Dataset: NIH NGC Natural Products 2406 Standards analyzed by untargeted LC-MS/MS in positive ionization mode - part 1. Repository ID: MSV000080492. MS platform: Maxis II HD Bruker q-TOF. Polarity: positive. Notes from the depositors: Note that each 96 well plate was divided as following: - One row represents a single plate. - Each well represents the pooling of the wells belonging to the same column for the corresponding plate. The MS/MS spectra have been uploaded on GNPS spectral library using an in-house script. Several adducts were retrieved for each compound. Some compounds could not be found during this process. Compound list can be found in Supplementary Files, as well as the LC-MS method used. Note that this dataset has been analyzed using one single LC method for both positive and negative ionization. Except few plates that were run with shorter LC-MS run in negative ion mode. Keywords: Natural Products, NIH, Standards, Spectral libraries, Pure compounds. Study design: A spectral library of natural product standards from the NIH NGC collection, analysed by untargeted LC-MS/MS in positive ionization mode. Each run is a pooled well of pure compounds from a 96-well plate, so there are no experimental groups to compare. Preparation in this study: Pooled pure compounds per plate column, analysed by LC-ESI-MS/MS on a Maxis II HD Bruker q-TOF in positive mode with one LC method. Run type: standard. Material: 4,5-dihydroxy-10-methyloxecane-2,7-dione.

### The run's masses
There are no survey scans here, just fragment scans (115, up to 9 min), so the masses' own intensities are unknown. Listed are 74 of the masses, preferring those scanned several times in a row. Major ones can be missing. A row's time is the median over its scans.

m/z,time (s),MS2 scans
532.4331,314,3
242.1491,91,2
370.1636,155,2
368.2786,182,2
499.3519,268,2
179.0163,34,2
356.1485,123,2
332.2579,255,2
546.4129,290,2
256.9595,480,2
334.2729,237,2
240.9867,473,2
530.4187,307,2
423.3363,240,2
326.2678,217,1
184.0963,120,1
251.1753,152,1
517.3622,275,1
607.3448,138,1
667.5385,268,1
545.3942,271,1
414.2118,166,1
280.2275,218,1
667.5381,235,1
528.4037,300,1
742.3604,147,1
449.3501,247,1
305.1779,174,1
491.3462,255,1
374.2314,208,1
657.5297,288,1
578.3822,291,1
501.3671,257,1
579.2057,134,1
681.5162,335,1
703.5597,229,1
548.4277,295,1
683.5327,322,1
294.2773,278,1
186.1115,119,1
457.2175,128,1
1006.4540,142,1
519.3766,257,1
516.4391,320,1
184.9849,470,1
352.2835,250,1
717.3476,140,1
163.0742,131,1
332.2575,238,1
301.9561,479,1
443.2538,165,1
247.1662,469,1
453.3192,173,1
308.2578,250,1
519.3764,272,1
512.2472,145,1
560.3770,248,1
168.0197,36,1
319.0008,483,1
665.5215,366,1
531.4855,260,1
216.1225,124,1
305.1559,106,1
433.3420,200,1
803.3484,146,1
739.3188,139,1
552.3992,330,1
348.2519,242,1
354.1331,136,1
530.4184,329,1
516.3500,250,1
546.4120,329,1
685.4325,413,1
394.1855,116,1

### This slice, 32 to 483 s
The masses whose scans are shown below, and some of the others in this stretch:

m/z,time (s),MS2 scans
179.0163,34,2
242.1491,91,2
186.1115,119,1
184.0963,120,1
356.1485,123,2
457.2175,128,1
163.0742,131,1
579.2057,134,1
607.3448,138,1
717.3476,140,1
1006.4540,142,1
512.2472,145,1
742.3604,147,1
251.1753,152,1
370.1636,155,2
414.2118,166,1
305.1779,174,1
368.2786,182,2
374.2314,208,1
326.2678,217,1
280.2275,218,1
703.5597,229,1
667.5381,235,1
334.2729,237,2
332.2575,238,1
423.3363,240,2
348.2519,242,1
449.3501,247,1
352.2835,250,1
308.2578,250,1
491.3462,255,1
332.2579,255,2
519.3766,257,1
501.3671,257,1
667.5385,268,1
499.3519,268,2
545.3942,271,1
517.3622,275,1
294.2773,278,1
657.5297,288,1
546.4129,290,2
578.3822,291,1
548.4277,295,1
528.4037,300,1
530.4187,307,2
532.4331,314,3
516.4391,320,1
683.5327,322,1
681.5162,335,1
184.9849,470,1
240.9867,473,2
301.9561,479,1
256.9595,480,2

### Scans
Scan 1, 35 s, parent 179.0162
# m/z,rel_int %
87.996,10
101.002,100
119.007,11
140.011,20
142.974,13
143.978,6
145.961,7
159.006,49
Tentative composition C4H12NaO2S2+. A better scan would help confirm this.

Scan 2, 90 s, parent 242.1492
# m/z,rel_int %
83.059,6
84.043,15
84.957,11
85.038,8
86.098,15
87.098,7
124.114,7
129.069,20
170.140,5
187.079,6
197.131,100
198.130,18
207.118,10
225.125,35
Composition C11H20N3O3+; not identified further. Some main peaks are unassigned, so the spectrum may be mixed.

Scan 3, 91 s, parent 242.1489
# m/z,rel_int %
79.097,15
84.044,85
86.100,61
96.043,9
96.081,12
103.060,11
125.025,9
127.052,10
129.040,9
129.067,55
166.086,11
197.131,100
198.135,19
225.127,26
Composition C11H20N3O3+; not identified further. Some main peaks are unassigned, so the spectrum may be mixed.

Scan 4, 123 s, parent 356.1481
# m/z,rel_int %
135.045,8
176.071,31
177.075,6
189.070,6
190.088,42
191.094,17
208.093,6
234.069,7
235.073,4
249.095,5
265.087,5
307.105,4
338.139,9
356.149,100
C20H22NO5+; most likely C20H21NO5 as [M+H]+. No structure assigned.
Fragment ions:
356.149 precursor
338.139 C20H20NO4+
265.087 C17H13O3+
235.073 C16H11O2+
190.088 C11H12NO2+
189.070 C15H9+
176.071 C10H10NO2+
135.045 C8H7O2+
Candidates for C20H21NO5 [M+H]+, with the chance of each:
COc1cc2c(cc1O)C(=O)Cc1ccc3c(c1CN(C)CC2)OCO3 0.30
COc1cc2c(cc1O)CCN(C)Cc1c(ccc3c1OCO3)CC2=O 0.06
Hunnemanine, COc1ccc2c(c1O)CN(C)CCc1cc3c(cc1C(=O)C2)OCO3 0.04
not listed 0.60

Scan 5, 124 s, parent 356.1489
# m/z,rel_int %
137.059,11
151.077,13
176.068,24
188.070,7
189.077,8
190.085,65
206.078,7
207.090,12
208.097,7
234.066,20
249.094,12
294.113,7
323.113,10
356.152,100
Tentative composition C20H22NO5+.
Fragment ions:
356.152 precursor
294.113 C18H16NO3+
208.097 C11H14NO3+
190.085 C11H12NO2+
189.077 C8H13O5+
188.070 C11H10NO2+
151.077 C9H11O2+
137.059 C8H9O2+

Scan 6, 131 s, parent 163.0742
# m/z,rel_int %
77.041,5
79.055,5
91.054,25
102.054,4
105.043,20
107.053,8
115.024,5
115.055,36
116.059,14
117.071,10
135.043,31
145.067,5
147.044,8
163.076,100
Tentative composition C10H11O2+.
Fragment ions:
163.076 precursor
147.044 C9H7O2+
145.067 C10H9O+
135.043 C8H7O2+
117.071 C9H9+
115.055 C9H7+
91.054 C7H7+
79.055 C6H7+
Candidates for C10H10O2 [M+H]+, with the chance of each:
Dayaolingzhilactone B, CC=CC=Cc1cccc(=O)o1 0.14
Cinnamyl formate, O=COCC=Cc1ccccc1 0.05
Alternapyran, CC1C=Cc2c(O)cccc2O1 0.05
not listed 0.76

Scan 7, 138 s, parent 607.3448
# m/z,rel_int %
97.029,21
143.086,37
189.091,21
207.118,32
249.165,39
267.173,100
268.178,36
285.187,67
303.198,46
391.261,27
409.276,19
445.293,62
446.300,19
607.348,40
C33H51O10+; most likely C33H50O10 as [M+H]+. No structure assigned. Likely class: Steroids and steroid derivatives.
Fragment ions:
607.348 precursor
445.293 C27H41O5+
303.198 C19H27O3+
285.187 C19H25O2+
267.173 C19H23O+
249.165 C19H21+
207.118 C16H15+
189.091 C12H13O2+
143.086 C11H11+
97.029 C5H5O2+
Candidates, with the chance of each:
C=C(CCC1=C(C)C2C(CC3C4CC=C5CC(O)CC(O)C5(C)C4C(O)CC32C)O1)COC1OC(CO)C(O)C(O)C1O as [M+H]+ 0.20
C=C(CCC1(O)OC2CC3C4CC=C5CC(O)CC(O)C5(C)C4C(O)CC3(C)C2C1C)COC1OC(CO)C(O)C(O)C1O as [M+H-H2O]+ 0.04
not listed 0.76

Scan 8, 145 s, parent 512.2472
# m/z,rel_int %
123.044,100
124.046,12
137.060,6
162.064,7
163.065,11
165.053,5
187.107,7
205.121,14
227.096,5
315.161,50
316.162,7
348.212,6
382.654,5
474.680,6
Likely OCC1OC(OC(CCCCc2ccc(O)c(O)c2)CCc2ccc(O)c(O)c2)C(O)C(O)C1O or a close isomer (C25H34O10, [M+NH4]+). Likely class: Diarylheptanoids.
Fragment ions:
315.161 C19H23O4+
205.121 C13H17O2+
165.053 C9H9O3+
137.060 C8H9O2+
123.044 C7H7O2+
Candidates for C25H34O10 [M+NH4]+, with the chance of each:
OCC1OC(OC(CCCCc2ccc(O)c(O)c2)CCc2ccc(O)c(O)c2)C(O)C(O)C1O 0.12
not listed 0.88

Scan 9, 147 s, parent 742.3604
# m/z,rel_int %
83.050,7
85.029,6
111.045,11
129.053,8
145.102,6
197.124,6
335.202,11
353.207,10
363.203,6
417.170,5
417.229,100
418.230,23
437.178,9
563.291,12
Likely Hellebrin, CC1OC(OC2CCC3(C=O)C4CCC5(C)C(c6ccc(=O)oc6)CCC5(O)C4CCC3(O)C2)C(O)C(O)C1OC1OC(CO)C(O)C(O)C1O or a close isomer (C36H52O15, [M+NH4]+). Likely class: Steroids and steroid derivatives.
Fragment ions:
437.178 C22H29O9+
363.203 C17H31O8+
335.202 C23H27O2+
145.102 C11H13+
111.045 C6H7O2+
85.029 C4H5O2+
83.050 C5H7O+
Candidates for C36H52O15 [M+NH4]+, with the chance of each:
Hellebrin, CC1OC(OC2CCC3(C=O)C4CCC5(C)C(c6ccc(=O)oc6)CCC5(O)C4CCC3(O)C2)C(O)C(O)C1OC1OC(CO)C(O)C(O)C1O 0.50
CC1OC(OC2C(CO)OC(OC3CCC4(C=O)C5CCC6(C)C(c7ccc(=O)oc7)CCC6(O)C5CCC4(O)C3)C(O)C2O)C(O)C(O)C1O 0.09
CC1OC(OC2CC(C=O)C3C(CCC4C3CCC3(C)C(c5ccc(=O)oc5)CCC43O)C2O)C(O)C(O)C1OC1OC(CO)C(O)C(O)C1O 0.07
CC1OC(OC2CCC3(C=O)C4CCC5(C)C(c6ccc(=O)oc6)CCC5(O)C4CCC3(O)C2)C(OC2OC(CO)C(O)C(O)C2O)C(O)C1O 0.04
CC1OC(OCC2OC(OC3CCC4(C=O)C5CCC6(C)C(c7ccc(=O)oc7)CCC6(O)C5CCC4(O)C3)C(O)C(O)C2O)C(O)C(O)C1O 0.04
not listed 0.26

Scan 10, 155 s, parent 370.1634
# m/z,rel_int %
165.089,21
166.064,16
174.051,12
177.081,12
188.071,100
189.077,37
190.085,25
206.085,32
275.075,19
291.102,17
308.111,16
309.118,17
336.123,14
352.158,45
Composition C21H24NO5+; not identified further.
Fragment ions:
352.158 C21H22NO4+
336.123 C20H18NO4+
291.102 C19H15O3+
190.085 C11H12NO2+
188.071 C11H10NO2+
166.064 C12H8N+

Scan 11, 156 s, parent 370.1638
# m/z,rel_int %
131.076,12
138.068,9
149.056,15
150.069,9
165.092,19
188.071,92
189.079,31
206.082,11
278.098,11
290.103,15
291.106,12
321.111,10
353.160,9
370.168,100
Composition C21H24NO5+; not identified further.
Fragment ions:
370.168 precursor
321.111 C20H17O4+
290.103 C15H16NO5+
206.082 C11H12NO3+
188.071 C11H10NO2+
165.092 C10H13O2+

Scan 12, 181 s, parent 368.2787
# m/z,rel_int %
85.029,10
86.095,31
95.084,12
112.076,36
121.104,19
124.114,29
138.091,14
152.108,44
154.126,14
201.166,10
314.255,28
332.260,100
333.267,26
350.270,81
Composition C21H38NO4+; not identified further.
Fragment ions:
350.270 C21H36NO3+
332.260 C21H34NO2+
201.166 C15H21+
152.108 C9H14NO+
138.091 C8H12NO+
112.076 C6H10NO+
95.084 C7H11+
86.095 C5H12N+
85.029 C4H5O2+

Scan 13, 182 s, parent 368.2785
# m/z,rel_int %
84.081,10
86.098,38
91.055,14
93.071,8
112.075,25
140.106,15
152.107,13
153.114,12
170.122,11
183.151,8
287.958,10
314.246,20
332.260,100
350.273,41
Composition C21H38NO4+; not identified further.
Fragment ions:
332.260 C21H34NO2+
314.246 C21H32NO+
152.107 C9H14NO+
140.106 C8H14NO+
112.075 C6H10NO+
93.071 C7H9+
91.055 C7H7+
86.098 C5H12N+
84.081 C5H10N+

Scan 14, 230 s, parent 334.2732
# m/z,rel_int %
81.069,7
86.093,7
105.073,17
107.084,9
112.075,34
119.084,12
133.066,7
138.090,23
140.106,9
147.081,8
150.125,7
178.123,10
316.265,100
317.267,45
Composition C21H36NO2+; not identified further.
Fragment ions:
316.265 C21H34NO+
178.123 C11H16NO+
147.081 C10H11O+
140.106 C8H14NO+
138.090 C8H12NO+
133.066 C9H9O+
119.084 C9H11+
112.075 C6H10NO+
107.084 C8H11+
81.069 C6H9+

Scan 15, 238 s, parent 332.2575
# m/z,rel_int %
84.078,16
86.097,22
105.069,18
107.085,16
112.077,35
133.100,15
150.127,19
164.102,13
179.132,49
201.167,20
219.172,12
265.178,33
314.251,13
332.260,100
Tentative composition C21H34NO2+.
Fragment ions:
332.260 precursor
314.251 C21H32NO+
219.172 C15H23O+
150.127 C10H16N+
133.100 C10H13+
112.077 C6H10NO+
107.085 C8H11+
105.069 C8H9+
86.097 C5H12N+

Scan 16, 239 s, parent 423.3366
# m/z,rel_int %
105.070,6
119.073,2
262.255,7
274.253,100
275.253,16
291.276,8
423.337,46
Tentative composition C28H43N2O+.
Fragment ions:
423.337 precursor
291.276 C19H35N2+
274.253 C19H32N+
262.255 C18H32N+
105.070 C8H9+

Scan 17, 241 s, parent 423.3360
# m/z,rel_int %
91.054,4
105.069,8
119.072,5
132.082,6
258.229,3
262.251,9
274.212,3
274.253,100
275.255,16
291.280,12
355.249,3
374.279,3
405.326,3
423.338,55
Tentative composition C28H43N2O+.
Fragment ions:
423.338 precursor
291.280 C19H35N2+
274.253 C19H32N+
262.251 C18H32N+
132.082 C9H10N+
105.069 C8H9+

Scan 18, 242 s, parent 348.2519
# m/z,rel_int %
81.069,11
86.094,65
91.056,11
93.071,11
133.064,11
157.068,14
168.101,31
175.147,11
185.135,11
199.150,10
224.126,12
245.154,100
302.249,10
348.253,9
Tentative composition C21H34NO3+.
Fragment ions:
348.253 precursor
302.249 C20H32NO+
245.154 C16H21O2+
224.126 C12H18NO3+
199.150 C15H19+
175.147 C13H19+
168.101 C9H14NO2+
133.064 C9H9O+
93.071 C7H9+
81.069 C6H9+

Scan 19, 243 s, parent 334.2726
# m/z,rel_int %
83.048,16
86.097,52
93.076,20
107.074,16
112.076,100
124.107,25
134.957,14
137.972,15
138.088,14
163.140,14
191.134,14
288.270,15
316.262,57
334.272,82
Tentative composition C21H36NO2+.
Fragment ions:
334.272 precursor
316.262 C21H34NO+
288.270 C20H34N+
112.076 C6H10NO+
86.097 C5H12N+
83.048 C5H7O+

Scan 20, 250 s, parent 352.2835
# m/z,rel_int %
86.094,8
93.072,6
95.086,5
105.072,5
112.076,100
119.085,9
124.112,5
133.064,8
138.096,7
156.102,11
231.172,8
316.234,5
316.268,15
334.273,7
Composition C21H38NO3+; not identified further.
Fragment ions:
334.273 C21H36NO2+
156.102 C8H14NO2+
133.064 C9H9O+
124.112 C8H14N+
119.085 C9H11+
112.076 C6H10NO+
95.086 C7H11+
93.072 C7H9+

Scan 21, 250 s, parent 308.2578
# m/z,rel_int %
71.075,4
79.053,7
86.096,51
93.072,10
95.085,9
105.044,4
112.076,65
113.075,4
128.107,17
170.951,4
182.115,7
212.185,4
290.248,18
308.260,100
Composition C19H34NO2+; not identified further.
Fragment ions:
308.260 precursor
290.248 C19H32NO+
128.107 C7H14NO+
112.076 C6H10NO+
95.085 C7H11+
93.072 C7H9+
86.096 C5H12N+
79.053 C6H7+

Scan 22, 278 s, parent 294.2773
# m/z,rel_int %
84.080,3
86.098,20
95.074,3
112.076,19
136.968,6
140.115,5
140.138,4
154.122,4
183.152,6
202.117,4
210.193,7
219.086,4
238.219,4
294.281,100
Tentative composition C19H36NO+. A better scan would help confirm this.
Fragment ions:
294.281 precursor
154.122 C9H16NO+
112.076 C6H10NO+
86.098 C5H12N+
84.080 C5H10N+

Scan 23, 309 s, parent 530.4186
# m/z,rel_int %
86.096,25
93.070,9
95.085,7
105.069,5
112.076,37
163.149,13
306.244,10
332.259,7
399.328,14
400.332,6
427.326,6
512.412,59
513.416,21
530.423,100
Tentative composition C33H56NO4+.
Fragment ions:
530.423 precursor
512.412 C33H54NO3+
399.328 C27H43O2+
332.259 C21H34NO2+
306.244 C19H32NO2+
163.149 C12H19+
112.076 C6H10NO+
105.069 C8H9+
95.085 C7H11+
93.070 C7H9+
86.096 C5H12N+

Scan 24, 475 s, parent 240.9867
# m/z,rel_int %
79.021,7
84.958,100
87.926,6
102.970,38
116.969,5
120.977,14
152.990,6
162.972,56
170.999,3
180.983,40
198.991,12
Likely inorganic or metal-containing ion.

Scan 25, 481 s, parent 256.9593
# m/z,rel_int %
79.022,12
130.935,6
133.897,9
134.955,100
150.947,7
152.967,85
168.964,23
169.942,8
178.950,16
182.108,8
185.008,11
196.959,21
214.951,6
Likely inorganic or metal-containing ion.

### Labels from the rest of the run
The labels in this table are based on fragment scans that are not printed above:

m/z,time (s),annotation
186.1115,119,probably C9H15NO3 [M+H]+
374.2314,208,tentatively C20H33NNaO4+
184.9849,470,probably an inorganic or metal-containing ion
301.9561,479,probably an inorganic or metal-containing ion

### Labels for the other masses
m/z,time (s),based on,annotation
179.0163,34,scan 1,tentatively C4H12NaO2S2+
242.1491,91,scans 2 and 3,probably C11H20N3O3+ (the spectrum may be mixed)
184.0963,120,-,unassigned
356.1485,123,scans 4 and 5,probably C20H21NO5 [M+H]+
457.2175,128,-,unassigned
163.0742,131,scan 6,tentatively C10H11O2+
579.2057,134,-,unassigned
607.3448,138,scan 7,probably C33H50O10 [M+H]+
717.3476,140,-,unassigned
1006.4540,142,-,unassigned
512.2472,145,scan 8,"likely OCC1OC(OC(CCCCc2ccc(O)c(O)c2)CCc2ccc(O)c(O)c2)C(O)C(O)C1O or an isomer, C25H34O10 [M+NH4]+"
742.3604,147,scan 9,"likely Hellebrin or an isomer, C36H52O15 [M+NH4]+"
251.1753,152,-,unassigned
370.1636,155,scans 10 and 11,C21H24NO5+
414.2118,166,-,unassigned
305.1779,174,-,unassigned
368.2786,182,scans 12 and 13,C21H38NO4+
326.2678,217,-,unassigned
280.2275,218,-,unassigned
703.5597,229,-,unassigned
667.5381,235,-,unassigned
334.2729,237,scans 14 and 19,C21H36NO2+
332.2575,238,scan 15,tentatively C21H34NO2+
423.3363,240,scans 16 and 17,tentatively C28H43N2O+
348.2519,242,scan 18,tentatively C21H34NO3+
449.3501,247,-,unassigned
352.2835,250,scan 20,C21H38NO3+
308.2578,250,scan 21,C19H34NO2+
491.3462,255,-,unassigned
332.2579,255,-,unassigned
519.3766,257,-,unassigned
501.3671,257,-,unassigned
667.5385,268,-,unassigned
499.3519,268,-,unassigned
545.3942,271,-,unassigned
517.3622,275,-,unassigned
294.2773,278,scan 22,tentatively C19H36NO+
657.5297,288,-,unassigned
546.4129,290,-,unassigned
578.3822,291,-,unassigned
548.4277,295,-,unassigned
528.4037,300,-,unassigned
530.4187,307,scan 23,tentatively C33H56NO4+
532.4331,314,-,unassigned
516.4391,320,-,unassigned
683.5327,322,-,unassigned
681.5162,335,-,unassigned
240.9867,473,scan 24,probably an inorganic or metal-containing ion
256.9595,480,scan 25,probably an inorganic or metal-containing ion